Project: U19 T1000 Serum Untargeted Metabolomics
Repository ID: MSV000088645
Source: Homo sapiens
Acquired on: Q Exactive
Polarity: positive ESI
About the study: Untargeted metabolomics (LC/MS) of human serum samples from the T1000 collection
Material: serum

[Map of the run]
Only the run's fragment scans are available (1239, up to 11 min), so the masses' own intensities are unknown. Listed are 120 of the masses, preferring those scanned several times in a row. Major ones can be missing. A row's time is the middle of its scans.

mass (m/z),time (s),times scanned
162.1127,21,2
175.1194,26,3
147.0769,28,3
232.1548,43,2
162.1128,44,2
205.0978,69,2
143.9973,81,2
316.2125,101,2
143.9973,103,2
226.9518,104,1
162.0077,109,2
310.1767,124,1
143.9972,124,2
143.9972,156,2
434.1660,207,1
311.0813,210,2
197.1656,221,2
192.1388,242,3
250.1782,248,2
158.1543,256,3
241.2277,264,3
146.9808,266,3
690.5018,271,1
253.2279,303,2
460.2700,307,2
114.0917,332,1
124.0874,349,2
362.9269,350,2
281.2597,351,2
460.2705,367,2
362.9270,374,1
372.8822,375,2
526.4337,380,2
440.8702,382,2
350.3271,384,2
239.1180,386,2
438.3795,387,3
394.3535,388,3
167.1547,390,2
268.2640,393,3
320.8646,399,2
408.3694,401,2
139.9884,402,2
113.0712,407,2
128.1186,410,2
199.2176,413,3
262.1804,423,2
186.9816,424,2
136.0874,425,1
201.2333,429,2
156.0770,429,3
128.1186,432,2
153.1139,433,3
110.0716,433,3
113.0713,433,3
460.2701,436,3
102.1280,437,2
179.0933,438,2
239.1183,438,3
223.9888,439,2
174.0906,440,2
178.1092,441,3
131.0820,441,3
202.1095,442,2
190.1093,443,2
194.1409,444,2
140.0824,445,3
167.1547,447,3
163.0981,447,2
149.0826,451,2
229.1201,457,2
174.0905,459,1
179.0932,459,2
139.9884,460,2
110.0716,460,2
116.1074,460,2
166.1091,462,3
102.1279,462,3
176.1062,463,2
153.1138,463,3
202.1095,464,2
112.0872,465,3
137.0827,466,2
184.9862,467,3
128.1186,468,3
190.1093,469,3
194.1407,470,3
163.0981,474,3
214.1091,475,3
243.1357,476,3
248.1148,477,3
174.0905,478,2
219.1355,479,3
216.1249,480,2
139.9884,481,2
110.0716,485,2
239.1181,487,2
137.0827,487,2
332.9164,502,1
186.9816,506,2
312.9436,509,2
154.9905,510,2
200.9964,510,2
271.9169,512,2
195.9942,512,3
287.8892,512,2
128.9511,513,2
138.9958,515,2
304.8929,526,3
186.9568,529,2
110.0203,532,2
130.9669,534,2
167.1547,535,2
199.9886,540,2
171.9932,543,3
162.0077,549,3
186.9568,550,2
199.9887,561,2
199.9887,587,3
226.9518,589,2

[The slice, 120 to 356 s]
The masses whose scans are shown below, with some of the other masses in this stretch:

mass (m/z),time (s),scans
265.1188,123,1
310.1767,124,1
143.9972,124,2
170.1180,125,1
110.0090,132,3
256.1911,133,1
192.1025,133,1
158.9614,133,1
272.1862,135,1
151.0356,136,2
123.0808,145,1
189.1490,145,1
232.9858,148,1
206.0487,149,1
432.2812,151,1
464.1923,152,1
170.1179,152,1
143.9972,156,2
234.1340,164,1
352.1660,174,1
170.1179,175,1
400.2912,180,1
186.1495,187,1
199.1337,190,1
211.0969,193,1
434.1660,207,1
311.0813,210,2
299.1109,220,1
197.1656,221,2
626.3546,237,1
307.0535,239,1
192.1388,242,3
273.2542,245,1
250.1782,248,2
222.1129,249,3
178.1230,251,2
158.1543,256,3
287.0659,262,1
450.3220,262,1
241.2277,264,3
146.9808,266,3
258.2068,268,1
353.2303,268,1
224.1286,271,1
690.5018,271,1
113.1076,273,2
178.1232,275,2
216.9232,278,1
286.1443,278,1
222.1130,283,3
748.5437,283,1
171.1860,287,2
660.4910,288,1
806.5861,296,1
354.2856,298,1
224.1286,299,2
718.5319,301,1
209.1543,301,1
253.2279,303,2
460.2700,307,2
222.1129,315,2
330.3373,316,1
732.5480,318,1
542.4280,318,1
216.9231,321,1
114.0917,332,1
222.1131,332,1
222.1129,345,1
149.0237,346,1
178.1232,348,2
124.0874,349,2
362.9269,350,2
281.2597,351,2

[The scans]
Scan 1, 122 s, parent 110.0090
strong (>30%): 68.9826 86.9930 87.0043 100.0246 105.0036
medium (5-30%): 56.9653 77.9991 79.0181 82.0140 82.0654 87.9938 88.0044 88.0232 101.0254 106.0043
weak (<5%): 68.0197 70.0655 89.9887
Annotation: Reads as magnesium adduct ion (MgC3H4NO2+). Estimated probability 0.96.

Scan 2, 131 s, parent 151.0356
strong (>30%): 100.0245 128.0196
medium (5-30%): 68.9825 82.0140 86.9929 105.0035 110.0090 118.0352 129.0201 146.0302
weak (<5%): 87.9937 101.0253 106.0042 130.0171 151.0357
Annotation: Reads as magnesium adduct ion (MgC5H7N2O2+). Estimated probability 0.79.

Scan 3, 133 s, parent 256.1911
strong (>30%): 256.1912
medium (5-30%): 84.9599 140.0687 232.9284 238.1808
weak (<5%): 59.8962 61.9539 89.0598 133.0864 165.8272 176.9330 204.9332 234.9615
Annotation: Best ion formula, uncertain: C14H26NO3+.

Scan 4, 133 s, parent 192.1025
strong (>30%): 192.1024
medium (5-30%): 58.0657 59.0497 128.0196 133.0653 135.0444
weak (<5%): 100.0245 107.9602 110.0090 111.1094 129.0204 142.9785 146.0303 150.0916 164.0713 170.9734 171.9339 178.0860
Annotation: Ion formula C11H14NO2+; adduct and structure open. Another ion of the same compound would help confirm this. Estimated probability 0.96.
Peak assignments:
- m/z 58.0657 C3H8N+
- m/z 59.0497 C3H7O+
- m/z 133.0653 C9H9O+ (C2H5NO lost)
- m/z 135.0444 C8H7O2+ (C3H7N lost)
- m/z 150.0916 C9H12NO+ (C2H2O lost)
- m/z 164.0713 C9H10NO2+ (C2H4 lost)
- m/z 178.0860 C10H12NO2+ (CH2 lost)
- m/z 192.1024 C11H14NO2+ precursor

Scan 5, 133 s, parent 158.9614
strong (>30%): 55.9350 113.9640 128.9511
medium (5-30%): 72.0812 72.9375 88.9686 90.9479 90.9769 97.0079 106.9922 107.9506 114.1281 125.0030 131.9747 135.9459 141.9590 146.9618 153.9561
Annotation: Likely salt cluster ion. Estimated probability 0.80.

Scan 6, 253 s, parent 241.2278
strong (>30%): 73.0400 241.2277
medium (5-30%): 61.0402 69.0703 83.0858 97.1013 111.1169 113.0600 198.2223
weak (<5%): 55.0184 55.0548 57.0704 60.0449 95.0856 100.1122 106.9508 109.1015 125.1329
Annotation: Ion C14H29N2O+, likely [M+H]+ of C14H28N2O; structure open. Estimated probability 0.90.
Peak assignments:
- m/z 55.0548 C4H7+
- m/z 57.0704 C4H9+
- m/z 69.0703 C5H9+
- m/z 73.0400 C2H5N2O+
- m/z 83.0858 C6H11+
- m/z 97.1013 C7H13+
- m/z 111.1169 C8H15+
- m/z 198.2223 C13H28N+ (HNCO lost)
- m/z 241.2277 C14H29N2O+ precursor
Chance of each structure for C14H28N2O [M+H]+:
- 4-undecylimidazolidin-2-one, CCCCCCCCCCCC1CNC(=O)N1 (8%)
- 5,5-dipentyl-1,3-diazinan-2-one, CCCCCC1(CCCCC)CNC(=O)NC1 (7%)
- 4,5,6-tri(propan-2-yl)-1,3-diazepan-2-one, CC(C)C1CNC(=O)NC(C(C)C)C1C(C)C (4%)
- CCCCCC1(CCCCC)CCNC(=O)N1 (in silico) (3%)
- something else (78%)

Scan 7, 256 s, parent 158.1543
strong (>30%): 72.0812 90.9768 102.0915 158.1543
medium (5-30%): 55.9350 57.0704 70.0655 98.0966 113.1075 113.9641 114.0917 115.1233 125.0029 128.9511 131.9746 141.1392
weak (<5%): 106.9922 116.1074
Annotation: Ion C9H20NO+, likely [M+H]+ of C9H19NO; structure open. Estimated probability 0.90.
Peak assignments:
- m/z 57.0704 C4H9+
- m/z 70.0655 C4H8N+ (C5H12O lost)
- m/z 72.0812 C4H10N+ (C5H10O lost)
- m/z 98.0966 C6H12N+ (C3H8O lost)
- m/z 102.0915 C5H12NO+ (C4H8 lost)
- m/z 114.0917 C6H12NO+ (C3H8 lost)
- m/z 116.1074 C6H14NO+ (C3H6 lost)
- m/z 158.1543 C9H20NO+ precursor
Chance of each structure for C9H19NO [M+H]+:
- N-(2-methylpropyl)pentanamide, CCCCC(=O)NCC(C)C (11%)
- 3-methyl-N-(2-methylpropyl)butanamide, CC(C)CNC(=O)CC(C)C (8%)
- N,N-dibutylformamide, CCCCN(C=O)CCCC (4%)
- something else (77%)

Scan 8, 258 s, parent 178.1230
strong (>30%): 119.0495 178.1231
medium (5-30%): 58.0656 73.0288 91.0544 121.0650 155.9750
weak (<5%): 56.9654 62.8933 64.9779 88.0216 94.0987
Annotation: Ion formula C11H16NO+; adduct and structure open. Estimated probability 1.00.
Peak assignments:
- m/z 58.0656 C3H8N+
- m/z 91.0544 C7H7+ (C4H9NO lost)
- m/z 119.0495 C8H7O+ (C3H9N lost)
- m/z 121.0650 C8H9O+ (C3H7N lost)
- m/z 178.1231 C11H16NO+ precursor
Chance of each structure for C11H16NO [M]+:
- trimethyl(phenacyl)azanium, C[N+](C)(C)CC(=O)c1ccccc1 (22%)
- (2-formylphenyl)methyl-trimethylazanium, C[N+](C)(C)Cc1ccccc1C=O (14%)
- (3-formylphenyl)methyl-trimethylazanium, C[N+](C)(C)Cc1cccc(C=O)c1 (10%)
- (4-formylphenyl)methyl-trimethylazanium, C[N+](C)(C)Cc1ccc(C=O)cc1 (3%)
- something else (51%)

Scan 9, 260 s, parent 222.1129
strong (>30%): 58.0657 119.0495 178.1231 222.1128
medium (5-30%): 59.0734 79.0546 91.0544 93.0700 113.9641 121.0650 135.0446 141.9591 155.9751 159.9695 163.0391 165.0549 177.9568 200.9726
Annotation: Ion formula C12H16NO3+; adduct and structure open. Estimated probability 1.00.
Peak assignments:
- m/z 58.0657 C3H8N+
- m/z 79.0546 C6H7+
- m/z 91.0544 C7H7+
- m/z 93.0700 C7H9+
- m/z 119.0495 C8H7O+
- m/z 121.0650 C8H9O+
- m/z 135.0446 C8H7O2+ (C4H9NO lost)
- m/z 163.0391 C9H7O3+ (C3H9N lost)
- m/z 165.0549 C9H9O3+ (C3H7N lost)
- m/z 178.1231 C11H16NO+ (CO2 lost)
- m/z 222.1128 C12H16NO3+ precursor

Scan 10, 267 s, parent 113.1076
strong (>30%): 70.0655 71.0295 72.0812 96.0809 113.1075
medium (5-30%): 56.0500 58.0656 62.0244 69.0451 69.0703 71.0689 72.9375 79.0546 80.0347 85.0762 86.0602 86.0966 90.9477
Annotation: Ion formula C6H13N2+; adduct and structure open. Estimated probability 1.00.
Peak assignments:
- m/z 56.0500 C3H6N+ (C3H7N lost)
- m/z 58.0656 C3H8N+ (C3H5N lost)
- m/z 69.0451 C3H5N2+ (C3H8 lost)
- m/z 69.0703 C5H9+ (CH4N2 lost)
- m/z 70.0655 C4H8N+ (C2H5N lost)
- m/z 72.0812 C4H10N+ (C2H3N lost)
- m/z 85.0762 C4H9N2+ (C2H4 lost)
- m/z 86.0966 C5H12N+ (HCN lost)
- m/z 96.0809 C6H10N+ (NH3 lost)
- m/z 113.1075 C6H13N2+ precursor

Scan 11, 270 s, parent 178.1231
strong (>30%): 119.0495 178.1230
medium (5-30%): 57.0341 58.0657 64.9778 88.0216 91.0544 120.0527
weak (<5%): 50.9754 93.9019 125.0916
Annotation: Ion formula C11H16NO+; adduct and structure open. Estimated probability 1.00.
Peak assignments:
- m/z 57.0341 C3H5O+
- m/z 58.0657 C3H8N+
- m/z 91.0544 C7H7+ (C4H9NO lost)
- m/z 119.0495 C8H7O+ (C3H9N lost)
- m/z 178.1230 C11H16NO+ precursor
Chance of each structure for C11H16NO [M]+:
- (3-formylphenyl)methyl-trimethylazanium, C[N+](C)(C)Cc1cccc(C=O)c1 (17%)
- (2-formylphenyl)methyl-trimethylazanium, C[N+](C)(C)Cc1ccccc1C=O (17%)
- trimethyl(phenacyl)azanium, C[N+](C)(C)CC(=O)c1ccccc1 (16%)
- (4-formylphenyl)methyl-trimethylazanium, C[N+](C)(C)Cc1ccc(C=O)cc1 (4%)
- something else (46%)

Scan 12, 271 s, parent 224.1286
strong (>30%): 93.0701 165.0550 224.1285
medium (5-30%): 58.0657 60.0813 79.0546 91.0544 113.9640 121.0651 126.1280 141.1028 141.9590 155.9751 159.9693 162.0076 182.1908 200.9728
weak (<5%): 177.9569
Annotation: Ion formula C12H18NO3+; adduct and structure open. Estimated probability 1.00.
Peak assignments:
- m/z 58.0657 C3H8N+
- m/z 60.0813 C3H10N+
- m/z 79.0546 C6H7+
- m/z 91.0544 C7H7+
- m/z 93.0701 C7H9+
- m/z 121.0651 C8H9O+
- m/z 126.1280 C8H16N+ (C4H2O3 lost)
- m/z 165.0550 C9H9O3+ (C3H9N lost)
- m/z 224.1285 C12H18NO3+ precursor

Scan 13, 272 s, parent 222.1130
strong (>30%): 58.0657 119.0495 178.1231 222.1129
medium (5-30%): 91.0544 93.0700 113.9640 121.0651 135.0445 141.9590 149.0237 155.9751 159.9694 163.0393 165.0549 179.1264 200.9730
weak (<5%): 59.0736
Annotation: Ion formula C12H16NO3+; adduct and structure open. Estimated probability 1.00.
Peak assignments:
- m/z 58.0657 C3H8N+
- m/z 91.0544 C7H7+
- m/z 93.0700 C7H9+
- m/z 119.0495 C8H7O+
- m/z 121.0651 C8H9O+
- m/z 135.0445 C8H7O2+ (C4H9NO lost)
- m/z 149.0237 C8H5O3+ (C4H11N lost)
- m/z 163.0393 C9H7O3+ (C3H9N lost)
- m/z 165.0549 C9H9O3+ (C3H7N lost)
- m/z 178.1231 C11H16NO+ (CO2 lost)
- m/z 222.1129 C12H16NO3+ precursor

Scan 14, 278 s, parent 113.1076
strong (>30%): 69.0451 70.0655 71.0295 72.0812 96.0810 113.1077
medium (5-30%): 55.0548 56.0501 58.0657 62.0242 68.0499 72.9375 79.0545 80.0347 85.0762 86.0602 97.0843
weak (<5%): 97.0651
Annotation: Ion formula C6H13N2+; adduct and structure open. Estimated probability 1.00.
Peak assignments:
- m/z 55.0548 C4H7+ (C2H6N2 lost)
- m/z 56.0501 C3H6N+ (C3H7N lost)
- m/z 58.0657 C3H8N+ (C3H5N lost)
- m/z 68.0499 C4H6N+ (C2H7N lost)
- m/z 69.0451 C3H5N2+ (C3H8 lost)
- m/z 70.0655 C4H8N+ (C2H5N lost)
- m/z 72.0812 C4H10N+ (C2H3N lost)
- m/z 85.0762 C4H9N2+ (C2H4 lost)
- m/z 96.0810 C6H10N+ (NH3 lost)
- m/z 113.1077 C6H13N2+ precursor

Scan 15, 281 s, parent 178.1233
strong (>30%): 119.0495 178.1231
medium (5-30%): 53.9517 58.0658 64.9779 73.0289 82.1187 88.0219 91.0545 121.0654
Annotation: Ion formula C11H16NO+; adduct and structure open. Estimated probability 1.00.
Peak assignments:
- m/z 58.0658 C3H8N+
- m/z 91.0545 C7H7+ (C4H9NO lost)
- m/z 119.0495 C8H7O+ (C3H9N lost)
- m/z 121.0654 C8H9O+ (C3H7N lost)
- m/z 178.1231 C11H16NO+ precursor

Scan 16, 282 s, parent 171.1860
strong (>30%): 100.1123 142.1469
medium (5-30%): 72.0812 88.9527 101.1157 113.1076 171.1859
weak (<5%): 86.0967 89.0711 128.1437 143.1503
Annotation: Ion C10H23N2+, likely [M+H]+ of C10H22N2; structure open. Estimated probability 0.88.
Peak assignments:
- m/z 72.0812 C4H10N+ (C6H13N lost)
- m/z 86.0967 C5H12N+ (C5H11N lost)
- m/z 100.1123 C6H14N+ (C4H9N lost)
- m/z 113.1076 C6H13N2+ (C4H10 lost)
- m/z 128.1437 C8H18N+ (C2H5N lost)
- m/z 171.1859 C10H23N2+ precursor
Chance of each structure for C10H22N2 [M+H]+:
- N,N,N',N'-tetraethylethene-1,2-diamine, CCN(C=CN(CC)CC)CC (17%)
- something else (83%)

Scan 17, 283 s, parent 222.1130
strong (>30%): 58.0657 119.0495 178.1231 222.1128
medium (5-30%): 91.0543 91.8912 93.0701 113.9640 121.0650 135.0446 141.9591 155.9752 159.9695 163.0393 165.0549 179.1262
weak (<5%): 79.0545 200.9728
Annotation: Ion formula C12H16NO3+; adduct and structure open. Estimated probability 1.00.
Peak assignments:
- m/z 58.0657 C3H8N+
- m/z 79.0545 C6H7+
- m/z 91.0543 C7H7+
- m/z 93.0701 C7H9+
- m/z 119.0495 C8H7O+
- m/z 121.0650 C8H9O+
- m/z 135.0446 C8H7O2+ (C4H9NO lost)
- m/z 163.0393 C9H7O3+ (C3H9N lost)
- m/z 165.0549 C9H9O3+ (C3H7N lost)
- m/z 178.1231 C11H16NO+ (CO2 lost)
- m/z 222.1128 C12H16NO3+ precursor

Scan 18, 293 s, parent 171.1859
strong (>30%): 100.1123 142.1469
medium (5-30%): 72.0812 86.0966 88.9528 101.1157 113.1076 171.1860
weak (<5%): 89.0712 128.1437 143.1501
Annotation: Ion C10H23N2+, likely [M+H]+ of C10H22N2; structure open. Estimated probability 0.88.
Peak assignments:
- m/z 72.0812 C4H10N+ (C6H13N lost)
- m/z 86.0966 C5H12N+ (C5H11N lost)
- m/z 100.1123 C6H14N+ (C4H9N lost)
- m/z 113.1076 C6H13N2+ (C4H10 lost)
- m/z 171.1860 C10H23N2+ precursor
Chance of each structure for C10H22N2 [M+H]+:
- N,N,N',N'-tetraethylethene-1,2-diamine, CCN(C=CN(CC)CC)CC (17%)
- something else (83%)

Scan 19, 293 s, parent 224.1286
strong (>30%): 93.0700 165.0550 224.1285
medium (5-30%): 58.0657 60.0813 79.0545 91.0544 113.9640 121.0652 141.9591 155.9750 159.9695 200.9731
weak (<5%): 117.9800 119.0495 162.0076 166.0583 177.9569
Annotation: Ion formula C12H18NO3+; adduct and structure open. Estimated probability 1.00.
Peak assignments:
- m/z 58.0657 C3H8N+
- m/z 60.0813 C3H10N+
- m/z 79.0545 C6H7+
- m/z 91.0544 C7H7+
- m/z 93.0700 C7H9+
- m/z 119.0495 C8H7O+
- m/z 121.0652 C8H9O+
- m/z 165.0550 C9H9O3+ (C3H9N lost)
- m/z 224.1285 C12H18NO3+ precursor

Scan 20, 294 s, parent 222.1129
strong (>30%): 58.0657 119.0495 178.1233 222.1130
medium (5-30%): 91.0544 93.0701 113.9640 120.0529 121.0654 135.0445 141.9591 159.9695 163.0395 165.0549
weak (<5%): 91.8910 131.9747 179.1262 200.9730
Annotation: Ion formula C12H16NO3+; adduct and structure open. Estimated probability 1.00.
Peak assignments:
- m/z 58.0657 C3H8N+
- m/z 91.0544 C7H7+
- m/z 93.0701 C7H9+
- m/z 119.0495 C8H7O+
- m/z 121.0654 C8H9O+
- m/z 135.0445 C8H7O2+ (C4H9NO lost)
- m/z 163.0395 C9H7O3+ (C3H9N lost)
- m/z 165.0549 C9H9O3+ (C3H7N lost)
- m/z 178.1233 C11H16NO+ (CO2 lost)
- m/z 222.1130 C12H16NO3+ precursor

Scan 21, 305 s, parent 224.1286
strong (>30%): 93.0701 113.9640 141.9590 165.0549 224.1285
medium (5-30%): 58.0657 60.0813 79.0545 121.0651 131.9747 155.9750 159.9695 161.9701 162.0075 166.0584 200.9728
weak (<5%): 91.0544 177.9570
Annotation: Ion formula C12H18NO3+; adduct and structure open. Estimated probability 1.00.
Peak assignments:
- m/z 58.0657 C3H8N+
- m/z 60.0813 C3H10N+
- m/z 79.0545 C6H7+
- m/z 91.0544 C7H7+
- m/z 93.0701 C7H9+
- m/z 121.0651 C8H9O+
- m/z 165.0549 C9H9O3+ (C3H9N lost)
- m/z 224.1285 C12H18NO3+ precursor

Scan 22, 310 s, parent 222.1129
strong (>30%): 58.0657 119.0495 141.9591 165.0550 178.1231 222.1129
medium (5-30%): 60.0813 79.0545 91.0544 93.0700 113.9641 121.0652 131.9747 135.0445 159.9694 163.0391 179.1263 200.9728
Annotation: Ion formula C12H16NO3+; adduct and structure open. Estimated probability 1.00.
Peak assignments:
- m/z 58.0657 C3H8N+
- m/z 60.0813 C3H10N+
- m/z 79.0545 C6H7+
- m/z 91.0544 C7H7+
- m/z 93.0700 C7H9+
- m/z 119.0495 C8H7O+
- m/z 121.0652 C8H9O+
- m/z 135.0445 C8H7O2+ (C4H9NO lost)
- m/z 163.0391 C9H7O3+ (C3H9N lost)
- m/z 165.0550 C9H9O3+ (C3H7N lost)
- m/z 178.1231 C11H16NO+ (CO2 lost)
- m/z 222.1129 C12H16NO3+ precursor

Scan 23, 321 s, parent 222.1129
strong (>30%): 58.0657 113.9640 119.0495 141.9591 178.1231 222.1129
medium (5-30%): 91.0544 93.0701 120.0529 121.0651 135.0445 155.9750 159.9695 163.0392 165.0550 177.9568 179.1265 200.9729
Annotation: Ion formula C12H16NO3+; adduct and structure open. Estimated probability 1.00.
Peak assignments:
- m/z 58.0657 C3H8N+
- m/z 91.0544 C7H7+
- m/z 93.0701 C7H9+
- m/z 119.0495 C8H7O+
- m/z 121.0651 C8H9O+
- m/z 135.0445 C8H7O2+ (C4H9NO lost)
- m/z 163.0392 C9H7O3+ (C3H9N lost)
- m/z 165.0550 C9H9O3+ (C3H7N lost)
- m/z 178.1231 C11H16NO+ (CO2 lost)
- m/z 222.1129 C12H16NO3+ precursor

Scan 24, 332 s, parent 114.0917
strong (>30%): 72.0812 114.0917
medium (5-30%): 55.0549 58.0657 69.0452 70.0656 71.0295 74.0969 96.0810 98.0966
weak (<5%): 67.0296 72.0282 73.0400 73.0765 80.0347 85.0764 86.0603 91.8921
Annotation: Ion formula C6H12NO+; adduct and structure open. Estimated probability 1.00.
Peak assignments:
- m/z 55.0549 C4H7+ (C2H5NO lost)
- m/z 58.0657 C3H8N+ (C3H4O lost)
- m/z 70.0656 C4H8N+ (C2H4O lost)
- m/z 72.0812 C4H10N+ (C2H2O lost)
- m/z 86.0603 C4H8NO+ (C2H4 lost)
- m/z 96.0810 C6H10N+ (H2O lost)
- m/z 114.0917 C6H12NO+ precursor

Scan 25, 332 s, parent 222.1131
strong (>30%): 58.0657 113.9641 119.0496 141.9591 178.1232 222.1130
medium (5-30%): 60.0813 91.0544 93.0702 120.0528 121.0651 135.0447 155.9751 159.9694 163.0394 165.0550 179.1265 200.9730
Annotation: Ion formula C12H16NO3+; adduct and structure open. Estimated probability 1.00.
Peak assignments:
- m/z 58.0657 C3H8N+
- m/z 60.0813 C3H10N+
- m/z 91.0544 C7H7+
- m/z 93.0702 C7H9+
- m/z 119.0496 C8H7O+
- m/z 121.0651 C8H9O+
- m/z 135.0447 C8H7O2+ (C4H9NO lost)
- m/z 163.0394 C9H7O3+ (C3H9N lost)
- m/z 165.0550 C9H9O3+ (C3H7N lost)
- m/z 178.1232 C11H16NO+ (CO2 lost)
- m/z 222.1130 C12H16NO3+ precursor

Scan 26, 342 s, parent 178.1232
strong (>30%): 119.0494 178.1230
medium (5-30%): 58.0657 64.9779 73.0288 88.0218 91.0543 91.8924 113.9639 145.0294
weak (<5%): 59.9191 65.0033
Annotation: Ion formula C11H16NO+; adduct and structure open. Estimated probability 1.00.
Peak assignments:
- m/z 58.0657 C3H8N+
- m/z 65.0033 C4HO+
- m/z 91.0543 C7H7+ (C4H9NO lost)
- m/z 119.0494 C8H7O+ (C3H9N lost)
- m/z 178.1230 C11H16NO+ precursor
Chance of each structure for C11H16NO [M]+:
- trimethyl(phenacyl)azanium, C[N+](C)(C)CC(=O)c1ccccc1 (26%)
- (2-formylphenyl)methyl-trimethylazanium, C[N+](C)(C)Cc1ccccc1C=O (20%)
- (3-formylphenyl)methyl-trimethylazanium, C[N+](C)(C)Cc1cccc(C=O)c1 (13%)
- [(E)-2-(4-hydroxyphenyl)ethenyl]-trimethylazanium, C[N+](C)(C)C=Cc1ccc(O)cc1 (12%)
- (4-formylphenyl)methyl-trimethylazanium, C[N+](C)(C)Cc1ccc(C=O)cc1 (5%)
- something else (24%)

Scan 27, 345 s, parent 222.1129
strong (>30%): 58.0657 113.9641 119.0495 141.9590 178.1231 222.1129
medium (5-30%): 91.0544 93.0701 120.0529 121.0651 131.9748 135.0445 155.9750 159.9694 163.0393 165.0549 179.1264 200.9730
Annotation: Ion formula C12H16NO3+; adduct and structure open. Estimated probability 1.00.
Peak assignments:
- m/z 58.0657 C3H8N+
- m/z 91.0544 C7H7+
- m/z 93.0701 C7H9+
- m/z 119.0495 C8H7O+
- m/z 121.0651 C8H9O+
- m/z 135.0445 C8H7O2+ (C4H9NO lost)
- m/z 163.0393 C9H7O3+ (C3H9N lost)
- m/z 165.0549 C9H9O3+ (C3H7N lost)
- m/z 178.1231 C11H16NO+ (CO2 lost)
- m/z 222.1129 C12H16NO3+ precursor

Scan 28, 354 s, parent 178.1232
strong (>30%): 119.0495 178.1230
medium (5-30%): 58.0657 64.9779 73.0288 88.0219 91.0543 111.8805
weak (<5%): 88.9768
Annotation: Ion formula C11H16NO+; adduct and structure open. Estimated probability 1.00.
Peak assignments:
- m/z 58.0657 C3H8N+
- m/z 91.0543 C7H7+ (C4H9NO lost)
- m/z 119.0495 C8H7O+ (C3H9N lost)
- m/z 178.1230 C11H16NO+ precursor

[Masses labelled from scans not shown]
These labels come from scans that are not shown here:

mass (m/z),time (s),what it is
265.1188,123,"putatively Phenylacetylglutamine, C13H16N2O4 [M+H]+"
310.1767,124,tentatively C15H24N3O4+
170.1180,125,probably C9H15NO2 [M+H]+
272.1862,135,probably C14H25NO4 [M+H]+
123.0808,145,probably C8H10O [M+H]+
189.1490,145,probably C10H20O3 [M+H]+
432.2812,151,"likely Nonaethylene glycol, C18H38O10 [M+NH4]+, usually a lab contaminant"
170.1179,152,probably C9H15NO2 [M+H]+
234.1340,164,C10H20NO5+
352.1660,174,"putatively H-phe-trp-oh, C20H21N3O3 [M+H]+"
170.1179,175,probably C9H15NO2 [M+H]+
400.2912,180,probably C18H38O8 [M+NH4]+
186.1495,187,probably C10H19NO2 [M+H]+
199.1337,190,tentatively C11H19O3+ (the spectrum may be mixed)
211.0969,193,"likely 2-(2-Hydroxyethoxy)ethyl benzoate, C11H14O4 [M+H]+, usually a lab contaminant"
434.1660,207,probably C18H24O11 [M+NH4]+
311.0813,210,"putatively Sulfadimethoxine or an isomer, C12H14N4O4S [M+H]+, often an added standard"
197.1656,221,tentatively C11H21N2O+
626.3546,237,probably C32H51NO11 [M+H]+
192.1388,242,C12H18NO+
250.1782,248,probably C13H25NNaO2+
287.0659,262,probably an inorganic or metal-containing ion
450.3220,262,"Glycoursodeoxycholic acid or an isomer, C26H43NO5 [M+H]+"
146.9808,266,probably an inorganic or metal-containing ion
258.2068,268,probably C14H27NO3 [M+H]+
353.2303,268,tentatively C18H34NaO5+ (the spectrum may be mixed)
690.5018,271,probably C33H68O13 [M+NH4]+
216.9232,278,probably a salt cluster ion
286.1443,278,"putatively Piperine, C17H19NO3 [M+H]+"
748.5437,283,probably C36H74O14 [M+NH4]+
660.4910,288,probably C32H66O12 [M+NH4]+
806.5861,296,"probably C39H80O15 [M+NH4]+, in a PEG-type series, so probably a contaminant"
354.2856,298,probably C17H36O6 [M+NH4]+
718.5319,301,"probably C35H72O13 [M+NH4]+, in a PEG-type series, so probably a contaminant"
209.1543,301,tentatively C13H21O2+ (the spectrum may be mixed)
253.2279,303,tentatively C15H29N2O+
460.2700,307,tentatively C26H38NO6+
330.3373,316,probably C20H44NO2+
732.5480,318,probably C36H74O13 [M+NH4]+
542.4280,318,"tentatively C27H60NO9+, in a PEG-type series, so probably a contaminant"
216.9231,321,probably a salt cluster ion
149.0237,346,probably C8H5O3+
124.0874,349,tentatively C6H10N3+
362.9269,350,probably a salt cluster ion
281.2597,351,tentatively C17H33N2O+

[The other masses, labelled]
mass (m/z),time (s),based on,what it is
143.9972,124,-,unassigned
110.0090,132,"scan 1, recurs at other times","probably a magnesium adduct ion (perhaps background, or a peak's tail)"
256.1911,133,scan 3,tentatively C14H26NO3+
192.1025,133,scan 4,probably C11H14NO2+
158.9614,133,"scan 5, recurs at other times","probably a salt cluster ion (perhaps background, or a peak's tail)"
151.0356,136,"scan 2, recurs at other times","probably a magnesium adduct ion (perhaps background, or a peak's tail)"
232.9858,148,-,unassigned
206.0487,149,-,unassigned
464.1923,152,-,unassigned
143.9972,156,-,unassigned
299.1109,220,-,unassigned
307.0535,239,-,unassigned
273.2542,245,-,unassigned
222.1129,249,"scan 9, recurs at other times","C12H16NO3+ (perhaps background, or a peak's tail)"
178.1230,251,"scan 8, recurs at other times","C11H16NO+ (perhaps background, or a peak's tail)"
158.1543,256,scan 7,probably C9H19NO [M+H]+
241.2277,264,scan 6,probably C14H28N2O [M+H]+
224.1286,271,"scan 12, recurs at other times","C12H18NO3+ (perhaps background, or a peak's tail)"
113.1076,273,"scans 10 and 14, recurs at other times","C6H13N2+ (perhaps background, or a peak's tail)"
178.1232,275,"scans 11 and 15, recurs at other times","C11H16NO+ (perhaps background, or a peak's tail)"
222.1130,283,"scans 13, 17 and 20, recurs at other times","C12H16NO3+ (perhaps background, or a peak's tail)"
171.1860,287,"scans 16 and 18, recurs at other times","probably C10H22N2 [M+H]+ (perhaps background, or a peak's tail)"
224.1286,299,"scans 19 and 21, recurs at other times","C12H18NO3+ (perhaps background, or a peak's tail)"
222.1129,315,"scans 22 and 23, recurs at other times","C12H16NO3+ (perhaps background, or a peak's tail)"
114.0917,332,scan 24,C6H12NO+
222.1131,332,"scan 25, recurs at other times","C12H16NO3+ (perhaps background, or a peak's tail)"
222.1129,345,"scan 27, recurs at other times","C12H16NO3+ (perhaps background, or a peak's tail)"
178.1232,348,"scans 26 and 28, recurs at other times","C11H16NO+ (perhaps background, or a peak's tail)"